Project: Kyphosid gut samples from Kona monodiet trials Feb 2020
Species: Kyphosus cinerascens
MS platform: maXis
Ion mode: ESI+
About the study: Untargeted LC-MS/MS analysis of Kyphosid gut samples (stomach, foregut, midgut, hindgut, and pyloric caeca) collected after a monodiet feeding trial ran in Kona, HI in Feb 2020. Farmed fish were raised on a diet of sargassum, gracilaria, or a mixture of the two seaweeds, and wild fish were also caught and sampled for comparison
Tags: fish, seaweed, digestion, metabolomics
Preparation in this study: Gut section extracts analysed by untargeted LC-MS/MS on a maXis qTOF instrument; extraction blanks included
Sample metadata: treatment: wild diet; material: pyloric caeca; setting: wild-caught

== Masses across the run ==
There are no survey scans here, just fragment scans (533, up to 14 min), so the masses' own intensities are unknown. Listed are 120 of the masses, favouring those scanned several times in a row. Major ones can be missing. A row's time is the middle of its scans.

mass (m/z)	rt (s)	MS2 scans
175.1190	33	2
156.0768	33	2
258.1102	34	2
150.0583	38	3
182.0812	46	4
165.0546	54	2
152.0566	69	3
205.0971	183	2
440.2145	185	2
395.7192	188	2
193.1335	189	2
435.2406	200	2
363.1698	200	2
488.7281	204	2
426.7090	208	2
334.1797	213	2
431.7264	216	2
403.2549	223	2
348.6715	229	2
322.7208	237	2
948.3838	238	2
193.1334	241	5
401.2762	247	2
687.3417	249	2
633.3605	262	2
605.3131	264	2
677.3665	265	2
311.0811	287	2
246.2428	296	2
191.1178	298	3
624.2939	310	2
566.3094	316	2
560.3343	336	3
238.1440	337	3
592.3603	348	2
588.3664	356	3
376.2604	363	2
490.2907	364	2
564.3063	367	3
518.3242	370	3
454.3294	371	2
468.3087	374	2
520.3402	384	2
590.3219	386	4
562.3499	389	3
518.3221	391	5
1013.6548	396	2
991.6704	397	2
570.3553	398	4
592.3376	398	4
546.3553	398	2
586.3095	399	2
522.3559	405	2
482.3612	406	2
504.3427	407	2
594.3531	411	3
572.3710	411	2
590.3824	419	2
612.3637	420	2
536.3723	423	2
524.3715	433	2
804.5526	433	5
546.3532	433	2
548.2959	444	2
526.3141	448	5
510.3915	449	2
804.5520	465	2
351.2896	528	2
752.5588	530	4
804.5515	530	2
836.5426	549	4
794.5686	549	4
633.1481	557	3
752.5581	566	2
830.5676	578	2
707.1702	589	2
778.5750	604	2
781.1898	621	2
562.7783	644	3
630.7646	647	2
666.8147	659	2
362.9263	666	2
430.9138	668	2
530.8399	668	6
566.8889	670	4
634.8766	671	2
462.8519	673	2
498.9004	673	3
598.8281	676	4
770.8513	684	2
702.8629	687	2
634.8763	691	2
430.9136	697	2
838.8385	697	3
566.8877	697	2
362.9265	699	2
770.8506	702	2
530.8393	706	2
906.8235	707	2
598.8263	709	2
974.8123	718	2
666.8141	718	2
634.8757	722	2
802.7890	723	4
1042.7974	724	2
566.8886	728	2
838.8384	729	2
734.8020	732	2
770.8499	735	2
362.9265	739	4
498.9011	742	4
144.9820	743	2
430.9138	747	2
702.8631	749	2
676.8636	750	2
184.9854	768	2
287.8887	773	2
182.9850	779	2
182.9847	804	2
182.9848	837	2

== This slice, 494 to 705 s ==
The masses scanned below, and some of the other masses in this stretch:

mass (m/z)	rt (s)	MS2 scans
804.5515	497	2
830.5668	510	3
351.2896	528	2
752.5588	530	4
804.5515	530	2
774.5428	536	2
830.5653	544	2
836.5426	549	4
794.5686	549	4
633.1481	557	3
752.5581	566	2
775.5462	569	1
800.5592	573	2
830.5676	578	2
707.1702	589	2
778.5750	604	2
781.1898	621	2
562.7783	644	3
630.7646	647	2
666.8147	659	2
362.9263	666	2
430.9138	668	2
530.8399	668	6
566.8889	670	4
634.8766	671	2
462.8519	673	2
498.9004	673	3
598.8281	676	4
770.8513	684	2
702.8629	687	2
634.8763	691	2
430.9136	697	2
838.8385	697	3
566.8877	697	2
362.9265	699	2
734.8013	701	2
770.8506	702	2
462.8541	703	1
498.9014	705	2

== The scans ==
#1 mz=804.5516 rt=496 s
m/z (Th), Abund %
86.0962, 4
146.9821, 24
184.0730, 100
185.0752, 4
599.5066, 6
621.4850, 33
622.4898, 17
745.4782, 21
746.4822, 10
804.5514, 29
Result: Composition C44H80NNaO8P+; not identified further. Confidence 0.98. Likely class: Glycerophospholipids.
Fragment ions: 146.9821 C2H5NaO4P+; 745.4782 C41H71NaO8P+ (C3H9N lost); 804.5514 precursor

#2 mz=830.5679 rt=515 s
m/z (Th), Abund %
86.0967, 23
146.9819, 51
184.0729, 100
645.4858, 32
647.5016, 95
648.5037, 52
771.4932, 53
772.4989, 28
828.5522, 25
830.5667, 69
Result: Composition C46H82NNaO8P+; not identified further. Confidence 0.94. Likely class: Glycerophospholipids.
Fragment ions: 86.0967 C5H12N+; 146.9819 C2H5NaO4P+; 771.4932 C43H73NaO8P+ (C3H9N lost); 830.5667 precursor

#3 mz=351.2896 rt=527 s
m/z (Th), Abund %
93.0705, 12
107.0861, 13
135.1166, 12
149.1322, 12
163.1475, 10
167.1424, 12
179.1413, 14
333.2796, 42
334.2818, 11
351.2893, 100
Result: Composition C22H39O3+; not identified further. Confidence 1.00.
Fragment ions: 93.0705 C7H9+; 107.0861 C8H11+; 135.1166 C10H15+; 149.1322 C11H17+; 163.1475 C12H19+; 167.1424 C11H19O+; 333.2796 C22H37O2+ (H2O lost); 351.2893 precursor

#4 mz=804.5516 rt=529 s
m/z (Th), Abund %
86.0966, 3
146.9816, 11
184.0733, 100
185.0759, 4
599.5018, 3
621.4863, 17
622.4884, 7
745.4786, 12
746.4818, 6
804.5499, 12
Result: [M+H]+ of PC 38:7, C46H78NO8P. Confidence 0.94.
Fragment ions: 184.0733 C5H15NO4P+; 621.4863 C34H70O7P+; 804.5499 precursor

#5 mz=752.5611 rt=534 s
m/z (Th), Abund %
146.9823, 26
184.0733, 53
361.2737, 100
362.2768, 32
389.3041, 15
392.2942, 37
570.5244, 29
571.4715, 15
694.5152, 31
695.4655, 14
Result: Composition C43H79NO7P+; not identified further. Confidence 0.99. Likely class: Glycerophospholipids.
Fragment ions: 184.0733 C5H15NO4P+; 361.2737 C23H37O3+; 392.2942 C20H43NO4P+; 570.5244 C38H68NO2+; 571.4715 C37H63O4+

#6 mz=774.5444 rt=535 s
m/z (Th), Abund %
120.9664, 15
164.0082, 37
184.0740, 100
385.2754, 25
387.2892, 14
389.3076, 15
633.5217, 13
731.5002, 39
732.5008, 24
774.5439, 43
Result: The ion is best explained as C45H77NO7P+.
Fragment ions: 184.0740 C5H15NO4P+; 385.2754 C25H37O3+; 387.2892 C25H39O3+; 389.3076 C28H39N+•; 731.5002 C43H72O7P+ (C2H5N lost); 774.5439 precursor

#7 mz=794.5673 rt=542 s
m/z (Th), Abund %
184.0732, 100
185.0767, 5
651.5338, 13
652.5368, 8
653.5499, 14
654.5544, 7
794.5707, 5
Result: Composition C45H81NO8P+; not identified further. Confidence 0.99.
Fragment ions: 184.0732 C5H15NO4P+; 651.5338 C36H76O7P+; 794.5707 precursor

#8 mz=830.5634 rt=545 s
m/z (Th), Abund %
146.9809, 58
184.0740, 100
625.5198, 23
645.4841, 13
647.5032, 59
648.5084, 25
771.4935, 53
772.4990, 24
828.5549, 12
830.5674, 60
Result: Composition C46H82NNaO8P+; not identified further. Confidence 0.94. Likely class: Glycerophospholipids.
Fragment ions: 645.4841 C34H71NaO7P+; 771.4935 C43H73NaO8P+ (C3H9N lost); 830.5674 precursor

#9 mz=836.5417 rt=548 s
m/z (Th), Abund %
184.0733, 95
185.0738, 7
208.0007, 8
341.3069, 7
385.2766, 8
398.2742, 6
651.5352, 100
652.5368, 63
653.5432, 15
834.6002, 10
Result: Ion C46H79NO10P+, likely [M+H]+ of C46H78NO10P; structure open. Confidence 0.97. Likely class: Glycerophospholipids.
Fragment ions: 184.0733 C5H15NO4P+; 208.0007 C5H7NO6P+

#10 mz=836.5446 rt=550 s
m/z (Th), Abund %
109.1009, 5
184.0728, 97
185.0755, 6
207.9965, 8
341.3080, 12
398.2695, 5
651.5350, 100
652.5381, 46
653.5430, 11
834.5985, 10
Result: Lipid: PS 40:6 (C46H78NO10P, [M+H]+).
Fragment ions: 109.1009 C8H13+; 341.3080 C24H39N+•; 398.2695 C25H36NO3+

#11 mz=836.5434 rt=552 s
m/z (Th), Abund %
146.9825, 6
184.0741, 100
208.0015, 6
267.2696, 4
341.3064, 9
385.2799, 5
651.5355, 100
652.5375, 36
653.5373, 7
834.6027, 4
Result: Ion C46H79NO10P+, likely [M+H]+ of C46H78NO10P; structure open. Confidence 0.97. Likely class: Glycerophospholipids.
Fragment ions: 184.0741 C5H15NO4P+; 208.0015 C5H7NO6P+; 341.3064 C21H41O3+

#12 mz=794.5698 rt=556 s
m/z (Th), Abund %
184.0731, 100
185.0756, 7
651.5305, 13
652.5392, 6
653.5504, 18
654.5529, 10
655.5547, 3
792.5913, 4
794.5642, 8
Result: Composition C45H81NO8P+; not identified further. Confidence 0.99.
Fragment ions: 184.0731 C5H15NO4P+; 794.5642 precursor

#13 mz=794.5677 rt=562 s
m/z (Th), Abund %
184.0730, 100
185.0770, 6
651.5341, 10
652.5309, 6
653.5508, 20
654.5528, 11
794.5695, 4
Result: Composition C45H81NO8P+; not identified further. Confidence 0.99. Likely class: Glycerophospholipids.
Fragment ions: 184.0730 C5H15NO4P+; 652.5309 C42H70NO4+; 653.5508 C43H73O4+; 794.5695 precursor

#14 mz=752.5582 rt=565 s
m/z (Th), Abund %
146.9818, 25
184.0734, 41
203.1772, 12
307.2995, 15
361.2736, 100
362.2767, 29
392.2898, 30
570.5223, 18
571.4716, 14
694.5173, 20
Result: Composition C43H79NO7P+; not identified further. Confidence 0.99. Likely class: Glycerophospholipids.
Fragment ions: 184.0734 C5H15NO4P+; 307.2995 C21H39O+; 361.2736 C23H37O3+; 571.4716 C37H63O4+; 694.5173 C40H73NO6P+ (C3H6O lost)

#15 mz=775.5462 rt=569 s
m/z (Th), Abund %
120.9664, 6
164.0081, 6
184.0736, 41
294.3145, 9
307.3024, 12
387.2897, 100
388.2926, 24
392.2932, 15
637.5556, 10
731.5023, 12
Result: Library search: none. No formula scored well.

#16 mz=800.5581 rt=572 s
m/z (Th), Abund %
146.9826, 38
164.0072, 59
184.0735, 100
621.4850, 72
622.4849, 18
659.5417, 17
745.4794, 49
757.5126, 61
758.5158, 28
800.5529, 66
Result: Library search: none. No formula scored well.

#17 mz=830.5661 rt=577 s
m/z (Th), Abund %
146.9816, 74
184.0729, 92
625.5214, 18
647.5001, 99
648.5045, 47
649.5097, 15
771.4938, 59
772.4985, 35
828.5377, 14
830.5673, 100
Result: Composition C46H82NNaO8P+; not identified further. Confidence 0.94. Likely class: Glycerophospholipids.
Fragment ions: 146.9816 C2H5NaO4P+; 625.5214 C41H69O4+; 647.5001 C34H73NaO7P+; 771.4938 C43H73NaO8P+ (C3H9N lost); 830.5673 precursor

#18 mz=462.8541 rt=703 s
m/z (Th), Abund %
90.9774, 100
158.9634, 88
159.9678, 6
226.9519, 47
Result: Probably not a sample metabolite as such: salt cluster ion, C4H8O10Cl2Na6K+. Confidence 0.87.

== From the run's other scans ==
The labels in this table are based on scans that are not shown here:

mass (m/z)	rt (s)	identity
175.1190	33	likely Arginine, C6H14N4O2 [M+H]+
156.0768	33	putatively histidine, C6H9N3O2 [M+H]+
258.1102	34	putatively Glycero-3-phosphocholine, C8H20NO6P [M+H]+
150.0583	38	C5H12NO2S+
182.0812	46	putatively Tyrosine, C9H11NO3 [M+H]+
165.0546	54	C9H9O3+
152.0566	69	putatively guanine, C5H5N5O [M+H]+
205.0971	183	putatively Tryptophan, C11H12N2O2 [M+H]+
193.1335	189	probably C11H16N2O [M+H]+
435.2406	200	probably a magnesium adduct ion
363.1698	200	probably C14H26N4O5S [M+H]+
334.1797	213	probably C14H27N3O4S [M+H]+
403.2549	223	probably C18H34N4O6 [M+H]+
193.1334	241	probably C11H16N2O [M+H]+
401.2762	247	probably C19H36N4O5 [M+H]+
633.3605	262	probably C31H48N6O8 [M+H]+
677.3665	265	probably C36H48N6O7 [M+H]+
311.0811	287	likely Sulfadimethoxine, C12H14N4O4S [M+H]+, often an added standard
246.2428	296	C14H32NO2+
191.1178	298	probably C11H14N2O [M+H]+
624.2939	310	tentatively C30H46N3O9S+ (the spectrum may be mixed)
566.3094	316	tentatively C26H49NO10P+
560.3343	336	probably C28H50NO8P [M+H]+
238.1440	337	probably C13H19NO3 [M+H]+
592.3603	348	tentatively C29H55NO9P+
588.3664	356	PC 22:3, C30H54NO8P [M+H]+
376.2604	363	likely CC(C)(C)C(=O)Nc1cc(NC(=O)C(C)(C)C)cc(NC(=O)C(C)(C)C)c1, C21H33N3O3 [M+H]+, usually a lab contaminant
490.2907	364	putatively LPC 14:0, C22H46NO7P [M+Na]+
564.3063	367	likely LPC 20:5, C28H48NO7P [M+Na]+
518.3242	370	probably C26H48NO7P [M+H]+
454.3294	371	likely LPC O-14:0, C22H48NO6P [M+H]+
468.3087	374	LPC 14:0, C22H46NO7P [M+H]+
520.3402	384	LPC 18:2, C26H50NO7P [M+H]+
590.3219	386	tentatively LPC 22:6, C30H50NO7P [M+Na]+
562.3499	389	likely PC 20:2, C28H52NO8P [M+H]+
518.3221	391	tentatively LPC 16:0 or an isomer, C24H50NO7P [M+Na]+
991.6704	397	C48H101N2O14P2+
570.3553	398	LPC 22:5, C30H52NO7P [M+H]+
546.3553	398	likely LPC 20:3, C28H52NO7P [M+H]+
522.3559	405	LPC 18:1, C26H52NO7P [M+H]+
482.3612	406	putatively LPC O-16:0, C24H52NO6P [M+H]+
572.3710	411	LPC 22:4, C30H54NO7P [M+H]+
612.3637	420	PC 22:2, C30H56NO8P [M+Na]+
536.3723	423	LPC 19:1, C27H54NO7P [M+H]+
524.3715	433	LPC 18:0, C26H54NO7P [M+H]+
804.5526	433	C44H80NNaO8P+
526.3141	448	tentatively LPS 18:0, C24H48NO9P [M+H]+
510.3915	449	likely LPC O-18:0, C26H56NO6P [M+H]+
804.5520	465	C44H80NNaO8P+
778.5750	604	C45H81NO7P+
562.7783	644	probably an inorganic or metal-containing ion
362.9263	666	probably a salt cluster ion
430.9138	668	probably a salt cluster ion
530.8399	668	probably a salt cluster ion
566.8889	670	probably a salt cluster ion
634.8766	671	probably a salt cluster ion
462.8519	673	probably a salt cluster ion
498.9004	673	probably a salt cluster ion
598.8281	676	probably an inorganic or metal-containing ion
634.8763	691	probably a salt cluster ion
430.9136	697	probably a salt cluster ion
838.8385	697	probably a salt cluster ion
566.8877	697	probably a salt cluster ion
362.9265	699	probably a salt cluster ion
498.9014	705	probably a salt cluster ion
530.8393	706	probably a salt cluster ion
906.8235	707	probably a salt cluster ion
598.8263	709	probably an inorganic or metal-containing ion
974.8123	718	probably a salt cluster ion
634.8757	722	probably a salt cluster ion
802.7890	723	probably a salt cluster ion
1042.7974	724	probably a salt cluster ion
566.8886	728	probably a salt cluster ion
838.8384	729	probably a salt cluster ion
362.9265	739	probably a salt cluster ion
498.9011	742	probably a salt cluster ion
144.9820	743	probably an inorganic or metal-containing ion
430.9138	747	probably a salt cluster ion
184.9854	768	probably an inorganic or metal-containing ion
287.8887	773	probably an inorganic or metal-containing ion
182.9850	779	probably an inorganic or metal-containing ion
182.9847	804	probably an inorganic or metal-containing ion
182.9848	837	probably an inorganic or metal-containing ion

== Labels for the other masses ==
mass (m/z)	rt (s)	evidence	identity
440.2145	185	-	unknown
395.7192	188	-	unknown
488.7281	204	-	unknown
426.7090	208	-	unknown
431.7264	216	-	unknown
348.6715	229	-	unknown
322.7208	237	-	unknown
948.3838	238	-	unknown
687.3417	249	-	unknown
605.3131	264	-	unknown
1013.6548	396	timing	probably [2M+Na]+ of the molecule that gives 518.3221 (tentatively LPC 16:0 or an isomer)
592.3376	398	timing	probably [M+Na]+ of the molecule that gives 570.3553 (LPC 22:5)
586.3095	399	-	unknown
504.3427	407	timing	probably [M+Na]+ of the molecule that gives 482.3612 (putatively LPC O-16:0)
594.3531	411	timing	probably [M+Na]+ of the molecule that gives 572.3710 (LPC 22:4)
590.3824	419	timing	probably [M+H]+ of the molecule that gives 612.3637 (PC 22:2)
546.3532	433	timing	probably [M+Na]+ of the molecule that gives 524.3715 (LPC 18:0)
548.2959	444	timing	probably [M+Na]+ of the molecule that gives 526.3141 (tentatively LPS 18:0)
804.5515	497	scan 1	C44H80NNaO8P+
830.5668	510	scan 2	C46H82NNaO8P+
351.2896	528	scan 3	C22H39O3+
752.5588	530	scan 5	C43H79NO7P+
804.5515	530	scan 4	PC 38:7, C46H78NO8P [M+H]+
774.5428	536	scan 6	C45H77NO7P+
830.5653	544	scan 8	C46H82NNaO8P+
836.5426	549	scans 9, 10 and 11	PS 40:6, C46H78NO10P [M+H]+
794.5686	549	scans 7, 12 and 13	C45H81NO8P+
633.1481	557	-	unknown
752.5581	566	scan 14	C43H79NO7P+
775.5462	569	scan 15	unknown
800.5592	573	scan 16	unknown
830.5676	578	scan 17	C46H82NNaO8P+
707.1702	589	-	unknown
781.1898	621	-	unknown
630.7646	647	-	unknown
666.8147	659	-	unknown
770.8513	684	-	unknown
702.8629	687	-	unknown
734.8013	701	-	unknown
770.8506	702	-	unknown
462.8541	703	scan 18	probably a salt cluster ion
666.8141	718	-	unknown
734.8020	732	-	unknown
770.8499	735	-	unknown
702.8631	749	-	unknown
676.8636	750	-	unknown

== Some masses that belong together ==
- At 391 s, 2 masses probably come from one molecule, tentatively LPC 16:0 or an isomer (C24H50NO7P): 518.3221 [M+Na]+ and 1013.6548 [2M+Na]+.
- At 398 s, 2 masses probably come from one molecule, LPC 22:5 (C30H52NO7P): 570.3553 [M+H]+ and 592.3376 [M+Na]+.
- At 406 s, 2 masses probably come from one molecule, putatively LPC O-16:0 (C24H52NO6P): 482.3612 [M+H]+ and 504.3427 [M+Na]+.
- At 411 s, 2 masses probably come from one molecule, LPC 22:4 (C30H54NO7P): 572.3710 [M+H]+ and 594.3531 [M+Na]+.
- At 420 s, 2 masses probably come from one molecule, PC 22:2 (C30H56NO8P): 612.3637 [M+Na]+ and 590.3824 [M+H]+.
- At 433 s, 2 masses probably come from one molecule, LPC 18:0 (C26H54NO7P): 524.3715 [M+H]+ and 546.3532 [M+Na]+.
- At 448 s, 2 masses probably come from one molecule, tentatively LPS 18:0 (C24H48NO9P): 526.3141 [M+H]+ and 548.2959 [M+Na]+.